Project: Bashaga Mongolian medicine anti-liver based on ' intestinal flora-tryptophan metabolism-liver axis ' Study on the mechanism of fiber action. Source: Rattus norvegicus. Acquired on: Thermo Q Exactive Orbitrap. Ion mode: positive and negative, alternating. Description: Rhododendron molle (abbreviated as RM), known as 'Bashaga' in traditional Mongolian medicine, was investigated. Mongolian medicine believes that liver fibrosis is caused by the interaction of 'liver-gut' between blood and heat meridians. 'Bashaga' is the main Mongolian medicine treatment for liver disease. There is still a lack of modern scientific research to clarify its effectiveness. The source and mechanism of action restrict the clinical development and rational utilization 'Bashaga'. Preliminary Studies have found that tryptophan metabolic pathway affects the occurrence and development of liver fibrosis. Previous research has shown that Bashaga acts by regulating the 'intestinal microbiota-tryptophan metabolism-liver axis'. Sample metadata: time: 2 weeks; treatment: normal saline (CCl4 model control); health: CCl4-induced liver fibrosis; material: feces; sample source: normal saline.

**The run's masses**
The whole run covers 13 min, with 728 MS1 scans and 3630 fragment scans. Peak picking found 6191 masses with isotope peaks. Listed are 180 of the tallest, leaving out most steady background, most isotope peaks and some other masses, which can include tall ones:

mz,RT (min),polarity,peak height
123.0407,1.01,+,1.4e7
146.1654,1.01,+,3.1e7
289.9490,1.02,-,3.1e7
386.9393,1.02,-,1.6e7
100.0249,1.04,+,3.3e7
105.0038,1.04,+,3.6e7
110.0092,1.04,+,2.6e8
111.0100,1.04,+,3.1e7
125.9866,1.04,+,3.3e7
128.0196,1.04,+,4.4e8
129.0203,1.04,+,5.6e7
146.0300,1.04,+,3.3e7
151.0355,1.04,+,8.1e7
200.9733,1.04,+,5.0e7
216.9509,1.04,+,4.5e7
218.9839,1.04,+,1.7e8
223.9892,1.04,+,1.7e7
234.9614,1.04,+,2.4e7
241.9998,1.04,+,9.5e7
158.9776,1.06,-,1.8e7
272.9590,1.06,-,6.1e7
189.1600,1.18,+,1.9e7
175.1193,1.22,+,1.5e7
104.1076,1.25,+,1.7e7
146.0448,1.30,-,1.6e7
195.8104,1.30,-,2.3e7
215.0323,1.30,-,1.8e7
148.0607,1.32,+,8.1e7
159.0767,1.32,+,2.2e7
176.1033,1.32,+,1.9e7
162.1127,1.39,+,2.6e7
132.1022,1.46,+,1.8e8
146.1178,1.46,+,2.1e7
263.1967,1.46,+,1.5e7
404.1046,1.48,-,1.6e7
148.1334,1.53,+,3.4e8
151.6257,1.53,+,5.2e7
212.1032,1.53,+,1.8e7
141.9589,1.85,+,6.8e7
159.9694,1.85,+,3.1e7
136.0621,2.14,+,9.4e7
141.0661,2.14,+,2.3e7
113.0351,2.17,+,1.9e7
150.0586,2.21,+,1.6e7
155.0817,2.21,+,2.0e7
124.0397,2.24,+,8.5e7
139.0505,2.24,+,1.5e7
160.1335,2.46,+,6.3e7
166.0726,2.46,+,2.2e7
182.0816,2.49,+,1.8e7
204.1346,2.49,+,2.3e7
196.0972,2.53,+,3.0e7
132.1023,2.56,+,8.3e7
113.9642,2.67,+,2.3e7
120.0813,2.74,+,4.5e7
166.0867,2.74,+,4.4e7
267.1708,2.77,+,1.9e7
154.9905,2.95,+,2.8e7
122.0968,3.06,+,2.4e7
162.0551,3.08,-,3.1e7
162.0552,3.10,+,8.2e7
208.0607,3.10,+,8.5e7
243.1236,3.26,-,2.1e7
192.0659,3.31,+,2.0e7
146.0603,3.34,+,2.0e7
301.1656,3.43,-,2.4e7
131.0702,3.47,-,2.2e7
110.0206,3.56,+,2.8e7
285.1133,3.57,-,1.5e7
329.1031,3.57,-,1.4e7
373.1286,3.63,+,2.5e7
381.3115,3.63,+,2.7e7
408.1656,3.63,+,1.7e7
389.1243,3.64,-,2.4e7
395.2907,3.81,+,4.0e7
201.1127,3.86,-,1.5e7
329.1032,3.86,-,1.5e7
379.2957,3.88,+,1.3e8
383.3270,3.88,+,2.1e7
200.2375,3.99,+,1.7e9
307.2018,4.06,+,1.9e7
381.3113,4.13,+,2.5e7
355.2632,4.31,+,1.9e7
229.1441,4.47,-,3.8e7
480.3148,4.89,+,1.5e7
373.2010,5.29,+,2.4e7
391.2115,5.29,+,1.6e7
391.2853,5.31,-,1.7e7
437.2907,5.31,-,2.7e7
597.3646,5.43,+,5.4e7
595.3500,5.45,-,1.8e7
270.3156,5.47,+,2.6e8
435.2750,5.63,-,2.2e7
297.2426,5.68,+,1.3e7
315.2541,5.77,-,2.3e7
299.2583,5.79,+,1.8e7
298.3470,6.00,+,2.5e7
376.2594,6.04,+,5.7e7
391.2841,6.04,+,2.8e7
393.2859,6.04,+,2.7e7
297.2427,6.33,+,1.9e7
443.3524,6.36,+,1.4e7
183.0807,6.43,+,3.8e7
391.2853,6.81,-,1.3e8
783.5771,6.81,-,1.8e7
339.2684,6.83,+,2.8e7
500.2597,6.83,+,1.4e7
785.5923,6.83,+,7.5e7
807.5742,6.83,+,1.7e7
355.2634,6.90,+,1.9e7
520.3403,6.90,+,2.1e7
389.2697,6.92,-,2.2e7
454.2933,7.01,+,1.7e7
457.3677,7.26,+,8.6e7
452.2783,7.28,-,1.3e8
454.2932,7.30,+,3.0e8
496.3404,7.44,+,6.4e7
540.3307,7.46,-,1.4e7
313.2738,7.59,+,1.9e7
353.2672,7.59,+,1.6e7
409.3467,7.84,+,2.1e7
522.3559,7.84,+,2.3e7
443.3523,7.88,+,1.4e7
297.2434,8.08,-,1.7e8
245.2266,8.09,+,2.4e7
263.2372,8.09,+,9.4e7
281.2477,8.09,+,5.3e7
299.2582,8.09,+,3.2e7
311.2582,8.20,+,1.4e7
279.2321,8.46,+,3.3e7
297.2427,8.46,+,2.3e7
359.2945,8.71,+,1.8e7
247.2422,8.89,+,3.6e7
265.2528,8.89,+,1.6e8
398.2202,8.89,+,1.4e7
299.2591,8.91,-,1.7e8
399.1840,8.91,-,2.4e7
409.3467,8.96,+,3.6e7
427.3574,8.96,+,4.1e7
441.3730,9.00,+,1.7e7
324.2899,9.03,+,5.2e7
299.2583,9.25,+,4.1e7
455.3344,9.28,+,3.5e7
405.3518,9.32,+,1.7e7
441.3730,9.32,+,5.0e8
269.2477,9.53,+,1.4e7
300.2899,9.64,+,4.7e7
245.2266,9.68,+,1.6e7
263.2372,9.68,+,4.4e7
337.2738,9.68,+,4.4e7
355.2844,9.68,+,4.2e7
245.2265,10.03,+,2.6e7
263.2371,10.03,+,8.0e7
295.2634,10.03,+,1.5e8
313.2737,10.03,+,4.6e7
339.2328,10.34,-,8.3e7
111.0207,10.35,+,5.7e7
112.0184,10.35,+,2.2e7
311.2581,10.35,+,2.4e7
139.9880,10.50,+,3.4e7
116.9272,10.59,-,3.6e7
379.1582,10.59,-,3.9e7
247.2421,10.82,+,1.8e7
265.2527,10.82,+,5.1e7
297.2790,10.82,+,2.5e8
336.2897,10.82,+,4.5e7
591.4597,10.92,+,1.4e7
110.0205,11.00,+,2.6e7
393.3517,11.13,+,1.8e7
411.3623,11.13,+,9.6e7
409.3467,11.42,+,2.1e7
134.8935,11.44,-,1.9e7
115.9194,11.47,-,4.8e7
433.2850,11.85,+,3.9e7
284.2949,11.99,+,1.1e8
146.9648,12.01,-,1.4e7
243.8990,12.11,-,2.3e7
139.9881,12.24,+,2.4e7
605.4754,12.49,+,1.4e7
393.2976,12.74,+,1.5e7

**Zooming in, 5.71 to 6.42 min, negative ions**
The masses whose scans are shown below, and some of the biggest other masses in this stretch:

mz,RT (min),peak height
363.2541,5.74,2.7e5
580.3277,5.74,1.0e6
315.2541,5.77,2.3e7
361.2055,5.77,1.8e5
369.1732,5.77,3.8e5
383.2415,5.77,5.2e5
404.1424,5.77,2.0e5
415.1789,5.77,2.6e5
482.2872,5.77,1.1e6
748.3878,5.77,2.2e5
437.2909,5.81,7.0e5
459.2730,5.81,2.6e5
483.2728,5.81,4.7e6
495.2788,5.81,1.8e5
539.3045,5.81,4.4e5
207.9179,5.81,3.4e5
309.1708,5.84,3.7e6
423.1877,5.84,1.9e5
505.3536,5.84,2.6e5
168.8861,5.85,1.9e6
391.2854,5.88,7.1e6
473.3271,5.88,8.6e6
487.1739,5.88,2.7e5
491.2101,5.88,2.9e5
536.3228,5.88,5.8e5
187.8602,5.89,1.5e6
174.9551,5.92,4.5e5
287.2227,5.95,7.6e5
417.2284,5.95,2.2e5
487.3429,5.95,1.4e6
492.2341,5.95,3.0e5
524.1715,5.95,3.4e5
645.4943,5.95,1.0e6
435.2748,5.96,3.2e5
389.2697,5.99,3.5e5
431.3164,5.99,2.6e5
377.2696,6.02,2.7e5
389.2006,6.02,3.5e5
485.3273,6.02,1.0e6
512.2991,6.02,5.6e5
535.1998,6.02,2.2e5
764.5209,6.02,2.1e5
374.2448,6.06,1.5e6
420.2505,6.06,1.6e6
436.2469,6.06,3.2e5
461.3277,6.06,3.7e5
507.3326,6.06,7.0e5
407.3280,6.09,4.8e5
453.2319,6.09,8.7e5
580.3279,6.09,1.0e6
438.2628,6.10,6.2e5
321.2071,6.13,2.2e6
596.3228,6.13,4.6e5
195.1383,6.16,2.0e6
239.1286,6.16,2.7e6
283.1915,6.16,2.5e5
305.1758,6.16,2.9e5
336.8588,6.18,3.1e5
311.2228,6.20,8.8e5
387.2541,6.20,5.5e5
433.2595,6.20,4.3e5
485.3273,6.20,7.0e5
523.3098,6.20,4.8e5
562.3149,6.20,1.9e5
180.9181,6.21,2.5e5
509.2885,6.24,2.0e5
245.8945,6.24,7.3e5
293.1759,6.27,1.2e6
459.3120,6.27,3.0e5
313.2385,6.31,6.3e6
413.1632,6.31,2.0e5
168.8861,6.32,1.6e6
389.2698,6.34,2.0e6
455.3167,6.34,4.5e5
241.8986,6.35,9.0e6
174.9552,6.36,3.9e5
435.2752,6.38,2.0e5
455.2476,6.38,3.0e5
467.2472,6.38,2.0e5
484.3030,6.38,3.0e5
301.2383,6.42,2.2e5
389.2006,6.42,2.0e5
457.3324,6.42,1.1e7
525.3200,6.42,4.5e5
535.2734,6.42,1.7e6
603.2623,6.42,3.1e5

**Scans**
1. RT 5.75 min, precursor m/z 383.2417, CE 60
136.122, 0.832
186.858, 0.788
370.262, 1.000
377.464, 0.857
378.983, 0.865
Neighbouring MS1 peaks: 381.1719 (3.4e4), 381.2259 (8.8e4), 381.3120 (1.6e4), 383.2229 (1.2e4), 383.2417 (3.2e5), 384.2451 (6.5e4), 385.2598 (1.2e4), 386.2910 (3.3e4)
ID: Tentative composition C19H36NaO6-. Another ion of the same compound would help confirm this. Much of the strong signal is not assigned to this ion.

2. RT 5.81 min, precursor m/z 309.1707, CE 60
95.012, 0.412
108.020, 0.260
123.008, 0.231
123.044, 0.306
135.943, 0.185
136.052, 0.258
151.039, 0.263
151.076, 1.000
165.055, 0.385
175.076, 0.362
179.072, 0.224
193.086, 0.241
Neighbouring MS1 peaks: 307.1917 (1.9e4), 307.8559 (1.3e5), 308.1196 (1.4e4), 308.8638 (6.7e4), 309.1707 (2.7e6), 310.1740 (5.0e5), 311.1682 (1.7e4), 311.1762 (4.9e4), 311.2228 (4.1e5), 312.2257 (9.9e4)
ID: Tentative composition C17H25O5-. A better scan would help confirm this.

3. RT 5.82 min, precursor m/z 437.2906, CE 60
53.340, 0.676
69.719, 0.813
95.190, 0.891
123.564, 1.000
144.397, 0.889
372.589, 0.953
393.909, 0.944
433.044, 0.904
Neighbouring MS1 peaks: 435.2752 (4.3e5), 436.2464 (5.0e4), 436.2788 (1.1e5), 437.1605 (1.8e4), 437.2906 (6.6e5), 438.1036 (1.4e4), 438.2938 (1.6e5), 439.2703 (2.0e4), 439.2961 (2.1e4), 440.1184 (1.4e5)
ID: Tentative composition C25H41O6-. A better scan would help confirm this. Much of the strong signal is not assigned to this ion.

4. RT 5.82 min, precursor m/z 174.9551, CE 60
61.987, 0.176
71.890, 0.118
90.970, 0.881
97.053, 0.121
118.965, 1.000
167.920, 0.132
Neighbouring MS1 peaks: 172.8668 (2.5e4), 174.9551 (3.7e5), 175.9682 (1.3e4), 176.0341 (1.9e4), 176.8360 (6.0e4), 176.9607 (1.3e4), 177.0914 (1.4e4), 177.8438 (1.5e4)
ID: Likely inorganic or metal-containing ion.

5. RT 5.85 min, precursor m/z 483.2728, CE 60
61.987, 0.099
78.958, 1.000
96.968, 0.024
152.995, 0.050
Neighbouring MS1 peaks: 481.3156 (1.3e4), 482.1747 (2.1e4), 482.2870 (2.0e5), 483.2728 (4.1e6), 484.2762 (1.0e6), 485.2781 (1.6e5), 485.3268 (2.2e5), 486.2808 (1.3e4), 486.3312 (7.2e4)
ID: Tentative composition C22H44O9P-.

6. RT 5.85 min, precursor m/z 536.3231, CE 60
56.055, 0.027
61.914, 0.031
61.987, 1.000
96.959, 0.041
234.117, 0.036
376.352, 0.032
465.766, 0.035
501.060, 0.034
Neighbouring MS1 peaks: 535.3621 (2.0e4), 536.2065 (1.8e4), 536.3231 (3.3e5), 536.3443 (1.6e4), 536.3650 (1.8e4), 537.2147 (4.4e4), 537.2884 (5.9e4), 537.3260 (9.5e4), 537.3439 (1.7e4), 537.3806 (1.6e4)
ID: Tentative composition C29H46NO8-.

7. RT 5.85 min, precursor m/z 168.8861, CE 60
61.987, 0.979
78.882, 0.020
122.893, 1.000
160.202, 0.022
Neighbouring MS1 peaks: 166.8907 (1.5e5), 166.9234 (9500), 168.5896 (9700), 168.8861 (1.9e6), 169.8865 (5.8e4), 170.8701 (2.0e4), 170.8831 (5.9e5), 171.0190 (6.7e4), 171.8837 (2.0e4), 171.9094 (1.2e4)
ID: Likely inorganic or metal-containing ion.

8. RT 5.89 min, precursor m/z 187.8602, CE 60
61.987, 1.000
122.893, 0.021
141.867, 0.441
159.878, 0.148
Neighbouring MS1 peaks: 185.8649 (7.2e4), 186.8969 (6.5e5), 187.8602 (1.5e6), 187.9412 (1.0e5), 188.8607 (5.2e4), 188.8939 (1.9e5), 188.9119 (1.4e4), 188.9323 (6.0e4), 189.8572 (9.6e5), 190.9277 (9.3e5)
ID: Likely inorganic or metal-containing ion.

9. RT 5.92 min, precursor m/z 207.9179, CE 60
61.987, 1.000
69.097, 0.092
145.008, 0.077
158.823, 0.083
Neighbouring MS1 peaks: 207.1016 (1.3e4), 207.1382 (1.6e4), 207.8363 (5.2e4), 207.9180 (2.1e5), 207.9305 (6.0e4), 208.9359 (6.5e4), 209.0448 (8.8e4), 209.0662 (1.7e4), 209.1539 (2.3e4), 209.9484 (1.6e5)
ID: Likely inorganic or metal-containing ion.

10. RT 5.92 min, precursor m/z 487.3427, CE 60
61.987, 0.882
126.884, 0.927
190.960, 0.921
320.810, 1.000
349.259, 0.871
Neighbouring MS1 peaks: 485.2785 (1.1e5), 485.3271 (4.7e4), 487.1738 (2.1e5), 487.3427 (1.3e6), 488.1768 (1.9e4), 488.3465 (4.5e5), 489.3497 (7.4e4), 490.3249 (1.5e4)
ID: Tentative composition C30H47O5-. Much of the strong signal is not assigned to this ion.

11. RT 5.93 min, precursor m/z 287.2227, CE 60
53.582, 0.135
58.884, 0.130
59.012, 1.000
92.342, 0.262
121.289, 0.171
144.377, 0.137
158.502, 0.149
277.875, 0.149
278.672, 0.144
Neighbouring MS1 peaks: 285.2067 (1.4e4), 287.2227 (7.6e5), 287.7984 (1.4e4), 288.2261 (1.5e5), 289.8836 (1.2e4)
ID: The ion is C16H31O4-. A better scan would help confirm this. Much of the strong signal is not assigned to this ion.

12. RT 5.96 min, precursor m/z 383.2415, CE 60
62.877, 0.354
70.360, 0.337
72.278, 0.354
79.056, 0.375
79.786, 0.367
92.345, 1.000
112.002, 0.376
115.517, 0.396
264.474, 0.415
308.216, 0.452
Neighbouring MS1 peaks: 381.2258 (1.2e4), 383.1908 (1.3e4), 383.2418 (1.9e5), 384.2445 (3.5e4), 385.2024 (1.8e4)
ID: Tentative composition C19H36NaO6-. Another ion of the same compound would help confirm this. Much of the strong signal is not assigned to this ion.

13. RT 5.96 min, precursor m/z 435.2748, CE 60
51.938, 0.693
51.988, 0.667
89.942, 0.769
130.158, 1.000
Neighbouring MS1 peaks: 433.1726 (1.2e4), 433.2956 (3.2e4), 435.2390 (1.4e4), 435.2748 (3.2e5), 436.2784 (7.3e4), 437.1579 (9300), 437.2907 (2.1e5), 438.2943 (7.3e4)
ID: The ion is C25H39O6-. A better scan would help confirm this. Much of the strong signal is not assigned to this ion.

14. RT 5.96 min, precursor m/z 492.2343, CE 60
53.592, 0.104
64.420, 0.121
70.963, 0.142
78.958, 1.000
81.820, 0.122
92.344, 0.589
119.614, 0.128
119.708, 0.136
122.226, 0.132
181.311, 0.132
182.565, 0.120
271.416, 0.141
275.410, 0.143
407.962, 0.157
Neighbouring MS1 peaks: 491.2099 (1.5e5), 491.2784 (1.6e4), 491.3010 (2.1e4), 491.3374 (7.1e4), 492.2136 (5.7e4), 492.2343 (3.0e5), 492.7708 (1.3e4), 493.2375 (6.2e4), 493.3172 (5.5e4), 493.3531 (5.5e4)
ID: Tentative composition C20H40NNaO9P-. Another ion of the same compound would help confirm this. Much of the strong signal is not assigned to this ion.

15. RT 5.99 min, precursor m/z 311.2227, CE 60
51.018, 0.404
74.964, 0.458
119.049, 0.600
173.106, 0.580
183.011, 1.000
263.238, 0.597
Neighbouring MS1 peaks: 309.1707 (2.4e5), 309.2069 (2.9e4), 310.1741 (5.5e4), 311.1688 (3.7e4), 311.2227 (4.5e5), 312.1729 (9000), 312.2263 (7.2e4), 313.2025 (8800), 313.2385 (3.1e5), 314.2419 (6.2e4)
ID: Tentative composition C18H31O4-. Much of the strong signal is not assigned to this ion.

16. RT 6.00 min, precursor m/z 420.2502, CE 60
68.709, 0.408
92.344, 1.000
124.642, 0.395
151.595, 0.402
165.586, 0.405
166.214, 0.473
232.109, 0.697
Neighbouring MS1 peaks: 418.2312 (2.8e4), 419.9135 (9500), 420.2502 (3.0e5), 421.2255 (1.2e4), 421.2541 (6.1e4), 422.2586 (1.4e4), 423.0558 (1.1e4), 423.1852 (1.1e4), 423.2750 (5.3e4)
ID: Tentative composition C22H34N3O5-. A better scan would help confirm this. Much of the strong signal is not assigned to this ion.

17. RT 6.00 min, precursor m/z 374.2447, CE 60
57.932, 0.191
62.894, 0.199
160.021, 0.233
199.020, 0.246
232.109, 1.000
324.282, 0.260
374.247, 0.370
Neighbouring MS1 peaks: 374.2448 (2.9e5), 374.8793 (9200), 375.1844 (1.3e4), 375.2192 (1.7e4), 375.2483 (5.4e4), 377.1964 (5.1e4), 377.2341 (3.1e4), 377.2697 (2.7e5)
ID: Tentative composition C21H32N3O3-. Another ion of the same compound would help confirm this.

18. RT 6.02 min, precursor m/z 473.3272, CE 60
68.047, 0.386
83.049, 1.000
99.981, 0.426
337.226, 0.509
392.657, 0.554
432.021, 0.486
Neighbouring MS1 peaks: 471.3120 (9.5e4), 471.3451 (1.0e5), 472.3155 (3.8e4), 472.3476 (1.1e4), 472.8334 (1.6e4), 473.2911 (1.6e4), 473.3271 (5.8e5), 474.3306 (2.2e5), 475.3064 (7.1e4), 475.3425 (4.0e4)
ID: Tentative composition C29H45O5-. Much of the strong signal is not assigned to this ion.

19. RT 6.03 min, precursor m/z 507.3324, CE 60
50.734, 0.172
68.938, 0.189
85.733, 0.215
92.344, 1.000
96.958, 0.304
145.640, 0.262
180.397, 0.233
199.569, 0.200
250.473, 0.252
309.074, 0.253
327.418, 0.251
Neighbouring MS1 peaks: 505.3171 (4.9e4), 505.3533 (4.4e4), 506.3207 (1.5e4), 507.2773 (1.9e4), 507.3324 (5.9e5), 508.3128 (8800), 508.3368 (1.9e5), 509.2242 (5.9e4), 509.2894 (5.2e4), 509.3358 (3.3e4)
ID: Tentative composition C29H47O7-. Another ion of the same compound would help confirm this. Much of the strong signal is not assigned to this ion.

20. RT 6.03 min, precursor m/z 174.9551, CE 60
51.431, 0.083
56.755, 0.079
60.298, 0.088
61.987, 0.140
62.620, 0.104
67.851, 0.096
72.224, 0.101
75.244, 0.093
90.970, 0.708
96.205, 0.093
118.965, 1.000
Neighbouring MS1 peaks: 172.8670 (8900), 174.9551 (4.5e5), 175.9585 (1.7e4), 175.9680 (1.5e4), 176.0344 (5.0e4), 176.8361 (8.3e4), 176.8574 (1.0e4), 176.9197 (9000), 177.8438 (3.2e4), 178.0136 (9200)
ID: Likely inorganic or metal-containing ion.

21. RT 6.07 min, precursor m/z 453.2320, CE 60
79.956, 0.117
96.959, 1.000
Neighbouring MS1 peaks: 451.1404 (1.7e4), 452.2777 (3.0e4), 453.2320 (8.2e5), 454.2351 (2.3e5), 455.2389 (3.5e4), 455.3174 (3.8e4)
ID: Tentative composition C24H37O6S-. A better scan would help confirm this.

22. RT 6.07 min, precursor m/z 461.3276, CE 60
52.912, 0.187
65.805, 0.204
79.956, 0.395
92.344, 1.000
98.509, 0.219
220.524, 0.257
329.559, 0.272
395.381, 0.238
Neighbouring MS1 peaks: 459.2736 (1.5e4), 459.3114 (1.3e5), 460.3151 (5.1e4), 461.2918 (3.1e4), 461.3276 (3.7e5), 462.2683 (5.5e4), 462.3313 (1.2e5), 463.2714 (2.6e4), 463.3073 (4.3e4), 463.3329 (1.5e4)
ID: Tentative composition C28H45O5-. Much of the strong signal is not assigned to this ion.

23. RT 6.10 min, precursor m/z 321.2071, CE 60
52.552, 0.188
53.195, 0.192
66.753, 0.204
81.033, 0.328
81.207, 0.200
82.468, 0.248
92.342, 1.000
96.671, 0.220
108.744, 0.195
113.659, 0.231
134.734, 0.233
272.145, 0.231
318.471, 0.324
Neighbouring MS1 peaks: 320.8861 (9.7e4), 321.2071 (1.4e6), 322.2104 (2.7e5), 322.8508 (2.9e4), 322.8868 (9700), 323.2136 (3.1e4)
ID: Tentative composition C19H29O4-. A better scan would help confirm this. Much of the strong signal is not assigned to this ion.

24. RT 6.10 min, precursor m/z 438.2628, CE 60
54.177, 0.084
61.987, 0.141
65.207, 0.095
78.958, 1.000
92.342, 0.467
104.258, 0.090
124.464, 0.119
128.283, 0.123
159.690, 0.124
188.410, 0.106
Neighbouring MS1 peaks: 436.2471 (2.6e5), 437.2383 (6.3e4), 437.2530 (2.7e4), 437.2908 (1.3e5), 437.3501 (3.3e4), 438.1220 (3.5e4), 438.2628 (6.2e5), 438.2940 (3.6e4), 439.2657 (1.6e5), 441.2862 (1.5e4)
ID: Tentative composition C20H41NO7P-.

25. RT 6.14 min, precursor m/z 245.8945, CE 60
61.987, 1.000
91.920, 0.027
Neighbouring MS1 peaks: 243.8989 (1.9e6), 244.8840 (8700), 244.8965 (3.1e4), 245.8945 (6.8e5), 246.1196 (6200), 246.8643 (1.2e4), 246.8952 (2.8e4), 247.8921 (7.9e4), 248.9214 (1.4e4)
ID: Likely inorganic or metal-containing ion.

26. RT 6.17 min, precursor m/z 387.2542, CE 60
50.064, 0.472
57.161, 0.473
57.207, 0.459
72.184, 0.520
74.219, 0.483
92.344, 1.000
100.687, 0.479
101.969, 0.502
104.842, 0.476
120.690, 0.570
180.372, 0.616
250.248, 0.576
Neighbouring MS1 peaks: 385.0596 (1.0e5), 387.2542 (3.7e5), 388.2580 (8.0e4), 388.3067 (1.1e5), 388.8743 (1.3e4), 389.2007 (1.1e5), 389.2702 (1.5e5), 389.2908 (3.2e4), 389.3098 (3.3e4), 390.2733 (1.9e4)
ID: Tentative composition C24H35O4-. Much of the strong signal is not assigned to this ion.

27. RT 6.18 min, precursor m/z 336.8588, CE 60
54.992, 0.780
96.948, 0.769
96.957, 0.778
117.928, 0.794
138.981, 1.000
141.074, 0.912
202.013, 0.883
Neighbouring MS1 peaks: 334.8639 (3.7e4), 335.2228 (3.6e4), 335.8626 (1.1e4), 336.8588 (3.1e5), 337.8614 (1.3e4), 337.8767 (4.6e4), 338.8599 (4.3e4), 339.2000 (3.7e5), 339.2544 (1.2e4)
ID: Likely inorganic or metal-containing ion. A better scan would help confirm this.

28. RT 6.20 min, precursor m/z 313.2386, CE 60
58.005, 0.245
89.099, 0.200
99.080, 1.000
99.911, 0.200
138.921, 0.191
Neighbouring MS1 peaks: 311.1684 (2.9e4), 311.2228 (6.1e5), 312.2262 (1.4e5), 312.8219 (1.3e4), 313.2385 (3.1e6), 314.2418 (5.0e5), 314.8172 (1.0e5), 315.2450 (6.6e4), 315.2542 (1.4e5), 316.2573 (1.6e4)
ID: The ion is C18H33O4-. Much of the strong signal is not assigned to this ion.

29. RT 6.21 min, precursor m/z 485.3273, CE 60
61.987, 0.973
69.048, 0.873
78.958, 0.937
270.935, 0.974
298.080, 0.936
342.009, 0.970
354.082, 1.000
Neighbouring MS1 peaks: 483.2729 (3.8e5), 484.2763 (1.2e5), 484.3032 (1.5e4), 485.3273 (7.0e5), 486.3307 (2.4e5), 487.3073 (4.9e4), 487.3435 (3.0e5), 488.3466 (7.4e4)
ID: Tentative composition C30H45O5-. Much of the strong signal is not assigned to this ion.

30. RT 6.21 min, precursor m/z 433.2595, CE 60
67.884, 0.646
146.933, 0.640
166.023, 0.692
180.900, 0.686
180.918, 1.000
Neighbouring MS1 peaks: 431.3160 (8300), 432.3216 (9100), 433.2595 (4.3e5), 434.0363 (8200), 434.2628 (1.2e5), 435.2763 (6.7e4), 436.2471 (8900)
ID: Tentative composition C25H37O6-. Much of the strong signal is not assigned to this ion.

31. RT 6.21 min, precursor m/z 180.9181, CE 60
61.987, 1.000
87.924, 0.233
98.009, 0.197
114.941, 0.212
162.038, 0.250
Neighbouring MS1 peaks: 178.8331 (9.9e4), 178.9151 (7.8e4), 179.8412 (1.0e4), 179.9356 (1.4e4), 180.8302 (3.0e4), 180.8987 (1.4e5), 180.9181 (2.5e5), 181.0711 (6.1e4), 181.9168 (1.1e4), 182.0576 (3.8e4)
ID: Likely inorganic or metal-containing ion.

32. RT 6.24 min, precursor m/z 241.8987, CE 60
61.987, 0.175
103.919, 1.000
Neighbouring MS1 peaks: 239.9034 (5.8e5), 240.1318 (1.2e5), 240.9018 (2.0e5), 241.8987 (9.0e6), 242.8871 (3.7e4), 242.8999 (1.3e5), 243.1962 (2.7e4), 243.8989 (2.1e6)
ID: Likely inorganic or metal-containing ion. A better scan would help confirm this.

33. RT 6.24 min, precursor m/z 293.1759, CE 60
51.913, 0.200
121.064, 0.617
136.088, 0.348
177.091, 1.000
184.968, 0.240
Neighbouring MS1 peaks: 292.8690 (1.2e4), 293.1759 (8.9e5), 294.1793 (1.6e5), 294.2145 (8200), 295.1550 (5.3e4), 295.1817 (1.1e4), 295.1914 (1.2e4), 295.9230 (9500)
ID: Tentative composition C17H25O4-.

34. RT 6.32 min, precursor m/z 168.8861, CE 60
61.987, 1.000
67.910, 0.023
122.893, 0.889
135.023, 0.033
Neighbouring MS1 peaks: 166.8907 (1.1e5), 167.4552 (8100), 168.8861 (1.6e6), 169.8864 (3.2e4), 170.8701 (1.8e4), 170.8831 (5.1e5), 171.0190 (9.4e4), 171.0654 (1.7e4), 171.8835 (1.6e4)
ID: Likely inorganic or metal-containing ion.

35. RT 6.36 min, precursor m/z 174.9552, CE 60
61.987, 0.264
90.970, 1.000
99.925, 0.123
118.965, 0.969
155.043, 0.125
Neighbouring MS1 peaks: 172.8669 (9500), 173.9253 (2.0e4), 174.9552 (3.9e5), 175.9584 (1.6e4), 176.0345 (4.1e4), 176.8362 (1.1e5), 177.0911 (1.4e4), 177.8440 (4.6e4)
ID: Likely inorganic or metal-containing ion.

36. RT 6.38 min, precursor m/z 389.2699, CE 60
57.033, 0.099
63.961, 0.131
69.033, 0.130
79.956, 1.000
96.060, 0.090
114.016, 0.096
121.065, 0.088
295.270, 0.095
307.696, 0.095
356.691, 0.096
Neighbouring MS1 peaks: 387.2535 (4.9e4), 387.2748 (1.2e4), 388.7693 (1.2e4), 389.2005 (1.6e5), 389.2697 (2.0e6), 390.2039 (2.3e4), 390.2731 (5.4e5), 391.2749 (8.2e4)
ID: Tentative composition C24H37O4-. Much of the strong signal is not assigned to this ion.

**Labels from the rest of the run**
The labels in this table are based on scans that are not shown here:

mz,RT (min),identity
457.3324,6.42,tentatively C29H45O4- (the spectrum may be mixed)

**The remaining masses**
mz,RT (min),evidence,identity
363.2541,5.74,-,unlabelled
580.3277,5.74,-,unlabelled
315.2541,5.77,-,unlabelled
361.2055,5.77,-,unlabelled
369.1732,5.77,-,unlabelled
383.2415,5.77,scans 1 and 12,tentatively C19H36NaO6- (the spectrum may be mixed)
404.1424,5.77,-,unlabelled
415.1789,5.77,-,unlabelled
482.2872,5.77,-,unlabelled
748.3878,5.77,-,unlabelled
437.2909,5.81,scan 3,tentatively C25H41O6- (the spectrum may be mixed)
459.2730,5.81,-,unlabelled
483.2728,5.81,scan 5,tentatively C22H44O9P-
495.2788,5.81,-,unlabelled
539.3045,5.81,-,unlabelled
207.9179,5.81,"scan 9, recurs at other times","probably an inorganic or metal-containing ion (perhaps background, or a peak's tail)"
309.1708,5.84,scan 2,tentatively C17H25O5-
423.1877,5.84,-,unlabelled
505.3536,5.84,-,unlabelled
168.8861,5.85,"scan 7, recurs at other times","probably an inorganic or metal-containing ion (perhaps background, or a peak's tail)"
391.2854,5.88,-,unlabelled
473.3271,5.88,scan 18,tentatively C29H45O5- (the spectrum may be mixed)
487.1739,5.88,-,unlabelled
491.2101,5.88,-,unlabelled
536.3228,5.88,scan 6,tentatively C29H46NO8-
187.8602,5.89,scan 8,probably an inorganic or metal-containing ion
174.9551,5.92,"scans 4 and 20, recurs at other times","probably an inorganic or metal-containing ion (perhaps background, or a peak's tail)"
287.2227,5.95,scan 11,probably C16H31O4- (the spectrum may be mixed)
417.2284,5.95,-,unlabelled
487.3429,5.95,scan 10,tentatively C30H47O5- (the spectrum may be mixed)
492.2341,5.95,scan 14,tentatively C20H40NNaO9P- (the spectrum may be mixed)
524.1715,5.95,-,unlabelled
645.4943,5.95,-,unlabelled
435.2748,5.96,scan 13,probably C25H39O6- (the spectrum may be mixed)
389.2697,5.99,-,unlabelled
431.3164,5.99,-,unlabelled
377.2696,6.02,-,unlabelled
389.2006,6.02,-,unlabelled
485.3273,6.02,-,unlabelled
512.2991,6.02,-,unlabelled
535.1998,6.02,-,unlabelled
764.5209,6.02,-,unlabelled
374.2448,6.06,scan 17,tentatively C21H32N3O3-
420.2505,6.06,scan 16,tentatively C22H34N3O5- (the spectrum may be mixed)
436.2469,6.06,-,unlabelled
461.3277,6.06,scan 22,tentatively C28H45O5- (the spectrum may be mixed)
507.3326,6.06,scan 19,tentatively C29H47O7- (the spectrum may be mixed)
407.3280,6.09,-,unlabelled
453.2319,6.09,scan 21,tentatively C24H37O6S-
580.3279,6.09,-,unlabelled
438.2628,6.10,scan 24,tentatively C20H41NO7P-
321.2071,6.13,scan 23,tentatively C19H29O4- (the spectrum may be mixed)
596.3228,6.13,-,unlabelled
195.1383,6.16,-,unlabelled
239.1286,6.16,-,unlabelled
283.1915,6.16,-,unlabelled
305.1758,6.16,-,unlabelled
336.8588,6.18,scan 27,probably an inorganic or metal-containing ion
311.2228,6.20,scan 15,tentatively C18H31O4- (the spectrum may be mixed)
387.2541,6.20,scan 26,tentatively C24H35O4- (the spectrum may be mixed)
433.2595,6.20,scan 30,tentatively C25H37O6- (the spectrum may be mixed)
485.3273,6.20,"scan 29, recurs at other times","tentatively C30H45O5- (the spectrum may be mixed) (perhaps background, or a peak's tail)"
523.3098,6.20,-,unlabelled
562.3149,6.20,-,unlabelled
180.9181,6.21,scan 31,probably an inorganic or metal-containing ion
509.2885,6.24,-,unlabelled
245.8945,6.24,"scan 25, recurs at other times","probably an inorganic or metal-containing ion (perhaps background, or a peak's tail)"
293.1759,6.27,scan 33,tentatively C17H25O4-
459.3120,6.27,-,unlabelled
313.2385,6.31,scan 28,probably C18H33O4- (the spectrum may be mixed)
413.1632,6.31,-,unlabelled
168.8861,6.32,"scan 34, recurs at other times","probably an inorganic or metal-containing ion (perhaps background, or a peak's tail)"
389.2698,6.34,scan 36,tentatively C24H37O4- (the spectrum may be mixed)
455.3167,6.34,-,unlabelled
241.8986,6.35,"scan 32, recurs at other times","probably an inorganic or metal-containing ion (perhaps background, or a peak's tail)"
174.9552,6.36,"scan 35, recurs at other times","probably an inorganic or metal-containing ion (perhaps background, or a peak's tail)"
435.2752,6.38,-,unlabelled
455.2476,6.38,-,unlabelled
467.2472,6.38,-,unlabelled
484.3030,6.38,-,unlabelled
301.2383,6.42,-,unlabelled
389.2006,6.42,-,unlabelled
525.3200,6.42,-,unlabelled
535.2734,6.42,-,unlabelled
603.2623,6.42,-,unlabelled